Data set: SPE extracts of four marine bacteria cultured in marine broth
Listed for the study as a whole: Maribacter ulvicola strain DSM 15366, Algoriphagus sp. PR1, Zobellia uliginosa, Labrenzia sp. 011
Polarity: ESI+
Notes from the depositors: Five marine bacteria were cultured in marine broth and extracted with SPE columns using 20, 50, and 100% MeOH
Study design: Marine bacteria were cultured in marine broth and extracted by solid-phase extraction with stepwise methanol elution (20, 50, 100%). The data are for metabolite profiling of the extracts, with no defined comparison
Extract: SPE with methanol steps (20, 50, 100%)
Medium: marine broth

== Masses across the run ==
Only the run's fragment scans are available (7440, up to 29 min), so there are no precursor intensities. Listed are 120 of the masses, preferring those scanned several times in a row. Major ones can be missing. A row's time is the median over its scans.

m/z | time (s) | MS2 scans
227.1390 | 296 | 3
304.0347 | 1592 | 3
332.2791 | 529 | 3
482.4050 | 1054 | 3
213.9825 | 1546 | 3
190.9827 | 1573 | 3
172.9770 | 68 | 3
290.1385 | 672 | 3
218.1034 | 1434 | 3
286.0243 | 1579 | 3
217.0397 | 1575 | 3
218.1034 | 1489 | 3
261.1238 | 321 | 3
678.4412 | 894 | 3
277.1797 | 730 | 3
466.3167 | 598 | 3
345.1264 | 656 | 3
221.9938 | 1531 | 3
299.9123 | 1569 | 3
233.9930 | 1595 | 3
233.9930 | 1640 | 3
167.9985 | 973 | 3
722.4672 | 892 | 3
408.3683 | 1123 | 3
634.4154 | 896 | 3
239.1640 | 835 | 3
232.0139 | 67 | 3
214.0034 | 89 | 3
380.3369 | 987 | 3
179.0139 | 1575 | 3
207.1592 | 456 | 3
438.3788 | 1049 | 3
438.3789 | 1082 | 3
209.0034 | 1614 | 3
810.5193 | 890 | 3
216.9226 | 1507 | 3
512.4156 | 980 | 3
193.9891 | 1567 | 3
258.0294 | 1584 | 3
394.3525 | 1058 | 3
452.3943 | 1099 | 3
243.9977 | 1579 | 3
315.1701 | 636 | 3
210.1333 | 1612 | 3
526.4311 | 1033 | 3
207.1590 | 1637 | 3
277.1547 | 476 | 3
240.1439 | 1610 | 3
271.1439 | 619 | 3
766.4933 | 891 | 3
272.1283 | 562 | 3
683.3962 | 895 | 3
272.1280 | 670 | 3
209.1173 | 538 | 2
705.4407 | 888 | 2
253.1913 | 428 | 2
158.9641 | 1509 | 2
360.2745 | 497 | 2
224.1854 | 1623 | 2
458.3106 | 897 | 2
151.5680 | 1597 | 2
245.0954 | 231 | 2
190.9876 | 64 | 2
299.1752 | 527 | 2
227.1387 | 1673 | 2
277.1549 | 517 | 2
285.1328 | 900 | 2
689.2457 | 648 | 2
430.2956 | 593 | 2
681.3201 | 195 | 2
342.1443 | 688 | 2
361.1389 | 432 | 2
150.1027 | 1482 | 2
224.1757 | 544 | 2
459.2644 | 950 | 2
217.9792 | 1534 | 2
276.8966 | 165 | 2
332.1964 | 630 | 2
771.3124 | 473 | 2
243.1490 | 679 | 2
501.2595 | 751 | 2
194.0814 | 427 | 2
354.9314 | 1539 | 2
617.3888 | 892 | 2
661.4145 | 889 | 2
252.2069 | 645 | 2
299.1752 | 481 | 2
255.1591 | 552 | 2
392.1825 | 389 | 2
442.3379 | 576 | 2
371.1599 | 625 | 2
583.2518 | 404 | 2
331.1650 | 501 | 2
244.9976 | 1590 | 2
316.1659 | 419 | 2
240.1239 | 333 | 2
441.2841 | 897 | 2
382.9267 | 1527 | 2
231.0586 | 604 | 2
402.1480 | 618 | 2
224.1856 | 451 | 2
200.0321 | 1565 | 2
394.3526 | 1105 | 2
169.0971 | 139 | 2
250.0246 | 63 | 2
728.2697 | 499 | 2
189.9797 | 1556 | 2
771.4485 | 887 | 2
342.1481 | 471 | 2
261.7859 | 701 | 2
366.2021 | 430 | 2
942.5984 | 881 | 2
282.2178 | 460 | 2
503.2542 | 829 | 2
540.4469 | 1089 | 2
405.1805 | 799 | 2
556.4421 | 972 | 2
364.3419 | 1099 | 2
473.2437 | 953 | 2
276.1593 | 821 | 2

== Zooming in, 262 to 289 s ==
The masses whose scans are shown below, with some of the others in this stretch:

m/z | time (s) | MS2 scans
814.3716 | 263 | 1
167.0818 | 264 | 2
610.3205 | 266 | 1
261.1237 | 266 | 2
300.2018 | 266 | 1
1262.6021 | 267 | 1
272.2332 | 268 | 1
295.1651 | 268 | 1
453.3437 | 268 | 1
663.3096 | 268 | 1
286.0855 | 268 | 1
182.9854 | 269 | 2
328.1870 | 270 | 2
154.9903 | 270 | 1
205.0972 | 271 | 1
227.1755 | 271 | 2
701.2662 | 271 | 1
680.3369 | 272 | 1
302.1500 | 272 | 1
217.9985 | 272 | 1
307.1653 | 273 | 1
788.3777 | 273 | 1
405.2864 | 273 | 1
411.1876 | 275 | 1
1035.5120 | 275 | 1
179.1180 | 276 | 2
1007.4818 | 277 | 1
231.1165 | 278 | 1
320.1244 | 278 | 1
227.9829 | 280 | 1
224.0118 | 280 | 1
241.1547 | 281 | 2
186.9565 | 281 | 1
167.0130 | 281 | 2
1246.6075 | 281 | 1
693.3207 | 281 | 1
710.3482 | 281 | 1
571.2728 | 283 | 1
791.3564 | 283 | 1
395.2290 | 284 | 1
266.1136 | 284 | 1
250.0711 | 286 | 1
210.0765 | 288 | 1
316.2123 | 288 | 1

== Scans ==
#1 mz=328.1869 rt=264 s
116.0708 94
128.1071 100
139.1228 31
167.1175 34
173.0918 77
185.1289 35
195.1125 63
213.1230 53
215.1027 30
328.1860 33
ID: Ion C15H26N3O5+, likely [M+H]+ of C15H25N3O5; structure open.
Peak assignments: m/z 116.0708 C5H10NO2+; m/z 128.1071 C7H14NO+; m/z 139.1228 C8H15N2+; m/z 167.1175 C9H15N2O+; m/z 173.0918 C7H13N2O3+; m/z 185.1289 C9H17N2O2+; m/z 195.1125 C10H15N2O2+; m/z 213.1230 C10H17N2O3+; m/z 215.1027 C9H15N2O4+; m/z 328.1860 C15H26N3O5+ (precursor)

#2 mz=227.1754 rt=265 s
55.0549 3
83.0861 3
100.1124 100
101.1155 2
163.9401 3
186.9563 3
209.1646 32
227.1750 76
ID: The ion is C12H23N2O2+.
Peak assignments: m/z 100.1124 C6H14N+; m/z 209.1646 C12H21N2O+ (H2O lost); m/z 227.1750 C12H23N2O2+ (precursor)

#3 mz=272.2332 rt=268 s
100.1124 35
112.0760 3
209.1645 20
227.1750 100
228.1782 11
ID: Neutral losses: C2H7N to 227.1750. Ranked ion formulas (unconfirmed): C14H30N3O2+, score 0.70. Top candidate: [M+H]+ of C14H29N3O2. Assuming C14H30N3O2+: assigned ions: 227.1750 C12H23N2O2+, 209.1645 C12H21N2O+, 100.1124 C6H14N+. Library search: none.

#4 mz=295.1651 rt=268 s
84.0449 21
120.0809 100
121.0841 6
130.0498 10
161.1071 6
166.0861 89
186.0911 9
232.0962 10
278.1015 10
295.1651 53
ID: Ion C15H23N2O4+, likely [M+H]+ of C15H22N2O4; structure open.
Peak assignments: m/z 84.0449 C4H6NO+; m/z 120.0809 C8H10N+; m/z 130.0498 C5H8NO3+; m/z 161.1071 C10H13N2+; m/z 166.0861 C9H12NO2+; m/z 186.0911 C12H12NO+; m/z 232.0962 C13H14NO3+; m/z 295.1651 C15H23N2O4+ (precursor)

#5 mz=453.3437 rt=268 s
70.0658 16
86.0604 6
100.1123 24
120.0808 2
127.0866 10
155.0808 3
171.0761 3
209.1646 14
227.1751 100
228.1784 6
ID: The ion is C24H45N4O4+.
Peak assignments: m/z 70.0658 C4H8N+; m/z 86.0604 C4H8NO+; m/z 100.1123 C6H14N+; m/z 127.0866 C6H11N2O+; m/z 209.1646 C12H21N2O+; m/z 227.1751 C12H23N2O2+

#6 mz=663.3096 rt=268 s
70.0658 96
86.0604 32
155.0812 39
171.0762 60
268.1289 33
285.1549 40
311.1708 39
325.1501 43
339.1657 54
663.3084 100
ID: Ranked ion formulas (unconfirmed): C35H41F2N6O5+, score 0.79; C28H47N4O14+, score 0.20. Top candidate: [M+H]+ of C35H40F2N6O5. Assuming C35H41F2N6O5+: assigned product ions: 285.1549 C12H21N4O4+, 171.0762 C7H11N2O3+, 155.0812 C7H11N2O2+, 86.0604 C4H8NO+, 70.0658 C4H8N+. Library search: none.

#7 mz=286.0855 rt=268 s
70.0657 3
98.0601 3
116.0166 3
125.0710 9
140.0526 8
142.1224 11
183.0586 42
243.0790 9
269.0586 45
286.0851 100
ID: Tentative composition C11H16N3O4S+.
Peak assignments: m/z 70.0657 C4H8N+; m/z 98.0601 C5H8NO+; m/z 116.0166 C4H6NOS+; m/z 125.0710 C6H9N2O+; m/z 140.0526 C7H10NS+; m/z 142.1224 C8H16NO+; m/z 183.0586 C8H11N2OS+; m/z 243.0790 C10H15N2O3S+ (HNCO lost); m/z 269.0586 C11H13N2O4S+ (NH3 lost); m/z 286.0851 C11H16N3O4S+ (precursor)

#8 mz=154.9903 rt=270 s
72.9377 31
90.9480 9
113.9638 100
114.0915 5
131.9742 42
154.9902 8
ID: Likely inorganic or metal-containing ion.

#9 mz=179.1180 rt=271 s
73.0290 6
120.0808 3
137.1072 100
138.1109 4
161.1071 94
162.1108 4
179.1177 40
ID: The ion is C10H15N2O+. Likely class: Benzene and substituted derivatives.
Peak assignments: m/z 137.1072 C8H13N2+ (C2H2O lost); m/z 161.1071 C10H13N2+ (H2O lost); m/z 179.1177 C10H15N2O+ (precursor)

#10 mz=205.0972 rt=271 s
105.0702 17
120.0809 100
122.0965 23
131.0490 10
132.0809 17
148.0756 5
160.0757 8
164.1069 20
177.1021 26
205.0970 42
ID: Tentatively O=C1CNC(=O)C(Cc2ccccc2)N1 or a related isomer (C11H12N2O2, [M+H]+).
Peak assignments: m/z 105.0702 C8H9+; m/z 120.0809 C8H10N+ (C3H3NO2 lost); m/z 122.0965 C8H12N+ (C3HNO2 lost); m/z 131.0490 C9H7O+ (C2H6N2O lost); m/z 132.0809 C9H10N+ (C2H3NO2 lost); m/z 148.0756 C9H10NO+ (C2H3NO lost); m/z 160.0757 C10H10NO+ (CH3NO lost); m/z 177.1021 C10H13N2O+ (CO lost); m/z 205.0970 C11H13N2O2+ (precursor)

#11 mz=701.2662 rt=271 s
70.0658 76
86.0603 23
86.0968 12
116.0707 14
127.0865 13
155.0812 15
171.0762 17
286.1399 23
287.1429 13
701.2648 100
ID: Low-mass fragments fit 171.0762 C7H11N2O3+, 116.0707 C5H10NO2+, 86.0968 C5H12N+, 86.0603 C4H8NO+, 70.0658 C4H8N+. Often a marker: 86.0968 (leucine or isoleucine immonium), 70.0658 (proline immonium); isomers are possible. No formula scored well. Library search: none.

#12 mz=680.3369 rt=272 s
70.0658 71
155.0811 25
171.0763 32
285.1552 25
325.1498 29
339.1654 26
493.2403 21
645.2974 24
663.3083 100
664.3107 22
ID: Neutral losses: NH3 to 663.3083, H2O + NH3 to 645.2974. Low-mass fragments fit 171.0763 C7H11N2O3+, 70.0658 C4H8N+. Often a marker: 70.0658 (proline immonium); isomers are possible. Ranked ion formulas (unconfirmed): C37H50N3O7S+, score 0.22. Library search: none.

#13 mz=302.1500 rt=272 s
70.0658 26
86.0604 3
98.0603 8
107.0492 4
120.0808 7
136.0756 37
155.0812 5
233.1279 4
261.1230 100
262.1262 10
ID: Tentative composition C16H20N3O3+.
Peak assignments: m/z 70.0658 C4H8N+; m/z 98.0603 C5H8NO+; m/z 107.0492 C7H7O+; m/z 120.0808 C8H10N+; m/z 136.0756 C8H10NO+; m/z 155.0812 C7H11N2O2+; m/z 233.1279 C13H17N2O2+ (C3H3NO lost); m/z 261.1230 C14H17N2O3+ (C2H3N lost)

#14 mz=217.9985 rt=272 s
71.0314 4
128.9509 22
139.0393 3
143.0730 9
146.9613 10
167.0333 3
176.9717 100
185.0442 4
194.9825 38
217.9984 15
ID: Likely inorganic or metal-containing ion.

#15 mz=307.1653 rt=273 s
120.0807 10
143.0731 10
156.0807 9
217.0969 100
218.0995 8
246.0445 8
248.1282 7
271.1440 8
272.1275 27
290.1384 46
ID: The ion is C16H23N2O4+.
Peak assignments: m/z 120.0807 C8H10N+; m/z 156.0807 C11H10N+; m/z 217.0969 C12H13N2O2+ (C4H10O2 lost); m/z 248.1282 C14H18NO3+ (C2H5NO lost); m/z 271.1440 C16H19N2O2+ (2 H2O lost); m/z 272.1275 C16H18NO3+ (H2O + NH3 lost); m/z 290.1384 C16H20NO4+ (NH3 lost)

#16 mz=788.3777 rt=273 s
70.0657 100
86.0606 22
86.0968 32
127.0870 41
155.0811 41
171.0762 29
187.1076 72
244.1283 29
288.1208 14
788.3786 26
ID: Low-mass fragments fit 171.0762 C7H11N2O3+, 127.0870 C6H11N2O+, 86.0968 C5H12N+, 86.0606 C4H8NO+, 70.0657 C4H8N+. Often a marker: 86.0968 (leucine or isoleucine immonium), 70.0657 (proline immonium); isomers are possible. No formula scored well. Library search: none.

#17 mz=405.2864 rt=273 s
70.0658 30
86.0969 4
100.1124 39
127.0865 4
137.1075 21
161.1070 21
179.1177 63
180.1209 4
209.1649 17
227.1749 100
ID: Ranked ion formulas (unconfirmed): C22H37N4O3+, score 0.67. Top candidate: [M+H]+ of C22H36N4O3. Assuming C22H37N4O3+: peaks explained: 227.1749 C12H23N2O2+, 209.1649 C12H21N2O+, 179.1177 C10H15N2O+, 161.1070 C10H13N2+, 137.1075 C8H13N2+, 127.0865 C6H11N2O+, 100.1124 C6H14N+, 70.0658 C4H8N+. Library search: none.

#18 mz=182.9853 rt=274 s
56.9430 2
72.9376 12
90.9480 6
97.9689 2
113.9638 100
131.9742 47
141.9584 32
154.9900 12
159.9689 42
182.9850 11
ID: Likely inorganic or metal-containing ion.

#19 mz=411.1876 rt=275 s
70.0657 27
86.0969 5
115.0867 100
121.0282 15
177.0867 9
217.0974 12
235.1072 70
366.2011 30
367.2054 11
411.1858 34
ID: Tentative composition C18H27N4O7+.
Peak assignments: m/z 70.0657 C4H8N+; m/z 86.0969 C5H12N+; m/z 115.0867 C5H11N2O+; m/z 121.0282 C7H5O2+; m/z 177.0867 C6H13N2O4+; m/z 217.0974 C12H13N2O2+; m/z 235.1072 C12H15N2O3+; m/z 411.1858 C18H27N4O7+ (precursor)

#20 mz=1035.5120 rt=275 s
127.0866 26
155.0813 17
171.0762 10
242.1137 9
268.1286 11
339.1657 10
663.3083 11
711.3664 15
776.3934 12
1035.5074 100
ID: Low-mass fragments fit 171.0762 C7H11N2O3+. No formula scored well. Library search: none.

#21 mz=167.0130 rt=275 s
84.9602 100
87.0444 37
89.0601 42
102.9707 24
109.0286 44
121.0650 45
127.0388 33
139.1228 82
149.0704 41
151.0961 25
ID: No formula scored well. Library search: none.

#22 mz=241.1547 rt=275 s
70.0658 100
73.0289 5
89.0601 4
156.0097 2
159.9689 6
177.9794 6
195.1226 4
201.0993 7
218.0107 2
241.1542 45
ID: Ion C12H21N2O3+, likely [M+H]+ of C12H20N2O3; structure open.
Peak assignments: m/z 70.0658 C4H8N+; m/z 73.0289 C3H5O2+; m/z 241.1542 C12H21N2O3+ (precursor)

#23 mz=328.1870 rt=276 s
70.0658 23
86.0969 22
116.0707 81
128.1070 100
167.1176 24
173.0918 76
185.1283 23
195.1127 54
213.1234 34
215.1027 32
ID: Ion C15H26N3O5+, likely [M+H]+ of C15H25N3O5; structure open.
Peak assignments: m/z 70.0658 C4H8N+; m/z 86.0969 C5H12N+; m/z 116.0707 C5H10NO2+; m/z 128.1070 C7H14NO+; m/z 167.1176 C9H15N2O+; m/z 173.0918 C7H13N2O3+; m/z 185.1283 C9H17N2O2+; m/z 195.1127 C10H15N2O2+; m/z 213.1234 C10H17N2O3+; m/z 215.1027 C9H15N2O4+

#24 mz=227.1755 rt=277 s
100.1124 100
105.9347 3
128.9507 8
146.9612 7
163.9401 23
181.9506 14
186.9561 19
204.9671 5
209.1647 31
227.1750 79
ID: [M+H]+ of C12H22N2O2; best candidate, uncertain: 1,8-diazacyclotetradecane-2,7-dione, O=C1CCCCC(=O)NCCCCCCN1. A better scan would help confirm this.
Peak assignments: m/z 100.1124 C6H14N+; m/z 209.1647 C12H21N2O+ (H2O lost); m/z 227.1750 C12H23N2O2+ (precursor)
Ranked candidates for C12H22N2O2 [M+H]+: 1,8-diazacyclotetradecane-2,7-dione, O=C1CCCCC(=O)NCCCCCCN1 59%; something else 41%

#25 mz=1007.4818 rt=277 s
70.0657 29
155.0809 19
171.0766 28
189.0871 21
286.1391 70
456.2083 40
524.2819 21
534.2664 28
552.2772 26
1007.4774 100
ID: Low-mass fragments fit 70.0657 C4H8N+. Often a marker: 70.0657 (proline immonium); isomers are possible. No formula scored well. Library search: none.

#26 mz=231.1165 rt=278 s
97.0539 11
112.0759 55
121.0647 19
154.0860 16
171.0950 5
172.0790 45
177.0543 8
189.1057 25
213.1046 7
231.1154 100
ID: Tentative composition C10H19N2O2S+.
Peak assignments: m/z 112.0759 C6H10NO+; m/z 121.0647 C8H9O+; m/z 154.0860 C8H12NO2+ (C2H7NS lost); m/z 171.0950 C8H15N2S+ (C2H4O2 lost); m/z 172.0790 C8H14NOS+ (C2H5NO lost); m/z 189.1057 C8H17N2OS+ (C2H2O lost); m/z 213.1046 C10H17N2OS+ (H2O lost); m/z 231.1154 C10H19N2O2S+ (precursor)

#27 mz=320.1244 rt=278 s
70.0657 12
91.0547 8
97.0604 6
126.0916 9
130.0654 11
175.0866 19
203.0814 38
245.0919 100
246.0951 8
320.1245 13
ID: Ion C15H18N3O5+, likely [M+H]+ of C15H17N3O5; structure open.
Peak assignments: m/z 70.0657 C4H8N+; m/z 91.0547 C7H7+; m/z 126.0916 C7H12NO+; m/z 130.0654 C9H8N+; m/z 175.0866 C10H11N2O+; m/z 203.0814 C11H11N2O2+; m/z 245.0919 C13H13N2O3+ (C2H5NO2 lost); m/z 320.1245 C15H18N3O5+ (precursor)
Ranked candidates for C15H17N3O5 [M+H]+: Oidioperazine B, CON1C(=O)C(CO)NC(=O)C1(O)Cc1c[nH]c2ccccc12 10%; O=C(O)CNC(=O)CC1NC(=O)C(Cc2ccccc2)NC1=O (in silico) 10%; CC(=O)NC(=Cc1ccc(NC(C)=O)cc1)C(=O)NCC(=O)O (in silico) 3%; something else 77%

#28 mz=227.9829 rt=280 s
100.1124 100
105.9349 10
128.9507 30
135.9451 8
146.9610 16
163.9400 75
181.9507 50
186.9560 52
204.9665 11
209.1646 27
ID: Likely inorganic or metal-containing ion.

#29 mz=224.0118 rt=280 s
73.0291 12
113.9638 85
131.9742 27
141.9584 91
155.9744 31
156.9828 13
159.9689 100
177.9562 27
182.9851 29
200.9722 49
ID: Likely inorganic or metal-containing ion.

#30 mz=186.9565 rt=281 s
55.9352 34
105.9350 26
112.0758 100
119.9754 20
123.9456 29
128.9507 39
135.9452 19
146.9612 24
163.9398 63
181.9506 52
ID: Likely inorganic or metal-containing ion.

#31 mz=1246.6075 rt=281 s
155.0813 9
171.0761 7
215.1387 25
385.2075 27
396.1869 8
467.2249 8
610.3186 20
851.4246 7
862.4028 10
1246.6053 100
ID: Low-mass fragments fit 171.0761 C7H11N2O3+. No formula scored well. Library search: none.

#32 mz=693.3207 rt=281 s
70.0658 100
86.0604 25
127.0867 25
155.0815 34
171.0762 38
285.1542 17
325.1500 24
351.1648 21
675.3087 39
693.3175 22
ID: Neutral losses: H2O to 675.3087. Low-mass fragments fit 171.0762 C7H11N2O3+, 127.0867 C6H11N2O+, 86.0604 C4H8NO+, 70.0658 C4H8N+. Often a marker: 70.0658 (proline immonium); isomers are possible. No formula scored well. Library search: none.

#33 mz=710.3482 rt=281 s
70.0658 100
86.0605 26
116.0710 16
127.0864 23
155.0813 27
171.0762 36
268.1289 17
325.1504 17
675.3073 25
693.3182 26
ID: Low-mass fragments fit 171.0762 C7H11N2O3+, 116.0710 C5H10NO2+, 86.0605 C4H8NO+, 70.0658 C4H8N+. Often a marker: 70.0658 (proline immonium); isomers are possible. Ranked ion formulas (unconfirmed): C38H52N3O8S+, score 0.20. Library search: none.

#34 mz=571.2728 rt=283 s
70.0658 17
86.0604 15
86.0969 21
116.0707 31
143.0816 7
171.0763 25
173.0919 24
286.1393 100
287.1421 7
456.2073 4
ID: Possibly a dimer of the ion at 286.1393. Low-mass fragments fit 173.0919 C7H13N2O3+, 171.0763 C7H11N2O3+, 143.0816 C6H11N2O2+, 116.0707 C5H10NO2+, 86.0969 C5H12N+, 86.0604 C4H8NO+, 70.0658 C4H8N+. Often a marker: 86.0969 (leucine or isoleucine immonium), 70.0658 (proline immonium); isomers are possible. No formula scored well. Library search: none.

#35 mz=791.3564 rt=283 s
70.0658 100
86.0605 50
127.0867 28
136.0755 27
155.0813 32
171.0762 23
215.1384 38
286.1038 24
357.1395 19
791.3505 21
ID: Low-mass fragments fit 171.0762 C7H11N2O3+, 127.0867 C6H11N2O+, 86.0605 C4H8NO+, 70.0658 C4H8N+. Often a marker: 70.0658 (proline immonium); isomers are possible. No formula scored well. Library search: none.

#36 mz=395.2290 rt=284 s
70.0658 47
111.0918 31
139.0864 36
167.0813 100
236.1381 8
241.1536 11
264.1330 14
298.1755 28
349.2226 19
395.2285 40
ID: Ion C19H31N4O5+, likely [M+H]+ of C19H30N4O5; structure open.
Peak assignments: m/z 70.0658 C4H8N+; m/z 111.0918 C6H11N2+; m/z 139.0864 C7H11N2O+; m/z 167.0813 C8H11N2O2+; m/z 236.1381 C12H18N3O2+; m/z 241.1536 C12H21N2O3+; m/z 264.1330 C13H18N3O3+; m/z 298.1755 C14H24N3O4+ (C5H7NO lost); m/z 349.2226 C18H29N4O3+ (CH2O2 lost); m/z 395.2285 C19H31N4O5+ (precursor)

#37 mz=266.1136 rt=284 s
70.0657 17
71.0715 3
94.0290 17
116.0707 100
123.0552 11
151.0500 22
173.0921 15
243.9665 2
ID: Ion C12H16N3O4+, likely [M+H]+ of C12H15N3O4; structure open.
Peak assignments: m/z 70.0657 C4H8N+; m/z 94.0290 C5H4NO+; m/z 116.0707 C5H10NO2+; m/z 123.0552 C6H7N2O+; m/z 151.0500 C7H7N2O2+; m/z 173.0921 C7H13N2O3+ (C5H3NO lost)
Ranked candidates for C12H15N3O4 [M+H]+: O=C(NCC(=O)N1CCCC1C(=O)O)c1ccc[nH]1 (in silico) 21%; something else 79%

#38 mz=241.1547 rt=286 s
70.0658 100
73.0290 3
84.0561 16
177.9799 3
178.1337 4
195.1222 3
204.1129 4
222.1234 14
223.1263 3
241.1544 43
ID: Ion C12H21N2O3+, likely [M+H]+ of C12H20N2O3; structure open.
Peak assignments: m/z 70.0658 C4H8N+; m/z 241.1544 C12H21N2O3+ (precursor)

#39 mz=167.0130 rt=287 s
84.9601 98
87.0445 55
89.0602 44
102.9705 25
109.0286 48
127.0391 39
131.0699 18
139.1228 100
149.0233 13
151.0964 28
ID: Low-mass fragments fit 87.0445 C4H7O2+. No formula scored well. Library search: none.

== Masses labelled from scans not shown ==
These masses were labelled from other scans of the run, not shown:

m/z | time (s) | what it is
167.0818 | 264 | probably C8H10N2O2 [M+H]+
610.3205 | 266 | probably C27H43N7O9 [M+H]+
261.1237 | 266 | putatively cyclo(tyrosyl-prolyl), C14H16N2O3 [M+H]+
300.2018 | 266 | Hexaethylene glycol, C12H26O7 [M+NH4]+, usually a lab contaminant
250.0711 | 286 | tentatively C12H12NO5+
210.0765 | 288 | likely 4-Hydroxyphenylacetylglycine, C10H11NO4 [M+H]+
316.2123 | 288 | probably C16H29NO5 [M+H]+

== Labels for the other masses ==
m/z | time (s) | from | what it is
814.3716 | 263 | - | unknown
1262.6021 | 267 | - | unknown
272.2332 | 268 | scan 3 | unknown
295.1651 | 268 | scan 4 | probably C15H22N2O4 [M+H]+
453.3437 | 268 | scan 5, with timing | probably [2M+H]+ of the molecule that gives 227.1755 (tentatively 1,8-diazacyclotetradecane-2,7-dione), usually a lab contaminant
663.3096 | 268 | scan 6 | unknown
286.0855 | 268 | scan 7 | tentatively C11H16N3O4S+
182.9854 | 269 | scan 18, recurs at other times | probably an inorganic or metal-containing ion (perhaps background, or a peak's tail)
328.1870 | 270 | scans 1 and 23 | probably C15H25N3O5 [M+H]+
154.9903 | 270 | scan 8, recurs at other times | probably an inorganic or metal-containing ion (perhaps background, or a peak's tail)
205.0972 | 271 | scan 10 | tentatively O=C1CNC(=O)C(Cc2ccccc2)N1 or an isomer, C11H12N2O2 [M+H]+
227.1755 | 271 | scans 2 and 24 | tentatively 1,8-diazacyclotetradecane-2,7-dione, C12H22N2O2 [M+H]+, usually a lab contaminant
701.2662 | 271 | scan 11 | unknown
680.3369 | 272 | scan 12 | unknown
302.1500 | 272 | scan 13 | tentatively C16H20N3O3+
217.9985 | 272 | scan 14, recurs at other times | probably an inorganic or metal-containing ion (perhaps background, or a peak's tail)
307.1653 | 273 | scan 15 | C16H23N2O4+
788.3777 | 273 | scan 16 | unknown
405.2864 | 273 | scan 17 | unknown
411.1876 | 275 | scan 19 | tentatively C18H27N4O7+
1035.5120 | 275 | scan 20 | unknown
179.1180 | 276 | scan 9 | C10H15N2O+
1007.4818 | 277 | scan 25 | unknown
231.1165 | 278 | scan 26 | tentatively C10H19N2O2S+
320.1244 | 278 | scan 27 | probably C15H17N3O5 [M+H]+
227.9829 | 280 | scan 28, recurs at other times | probably an inorganic or metal-containing ion (perhaps background, or a peak's tail)
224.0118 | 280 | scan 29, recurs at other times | probably an inorganic or metal-containing ion (perhaps background, or a peak's tail)
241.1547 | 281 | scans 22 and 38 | probably C12H20N2O3 [M+H]+
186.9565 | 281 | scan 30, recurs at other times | probably an inorganic or metal-containing ion (perhaps background, or a peak's tail)
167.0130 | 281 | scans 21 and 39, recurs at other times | unknown (perhaps background, or a peak's tail)
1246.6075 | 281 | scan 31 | unknown
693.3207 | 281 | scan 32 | unknown
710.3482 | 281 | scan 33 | unknown
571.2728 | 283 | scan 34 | unknown
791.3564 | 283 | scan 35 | unknown
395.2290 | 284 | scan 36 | probably C19H30N4O5 [M+H]+
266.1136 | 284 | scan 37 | probably C12H15N3O4 [M+H]+

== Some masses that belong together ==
- At 271 s, 2 masses probably come from one molecule, tentatively 1,8-diazacyclotetradecane-2,7-dione (C12H22N2O2), usually a lab contaminant: 227.1755 [M+H]+ and 453.3437 [2M+H]+.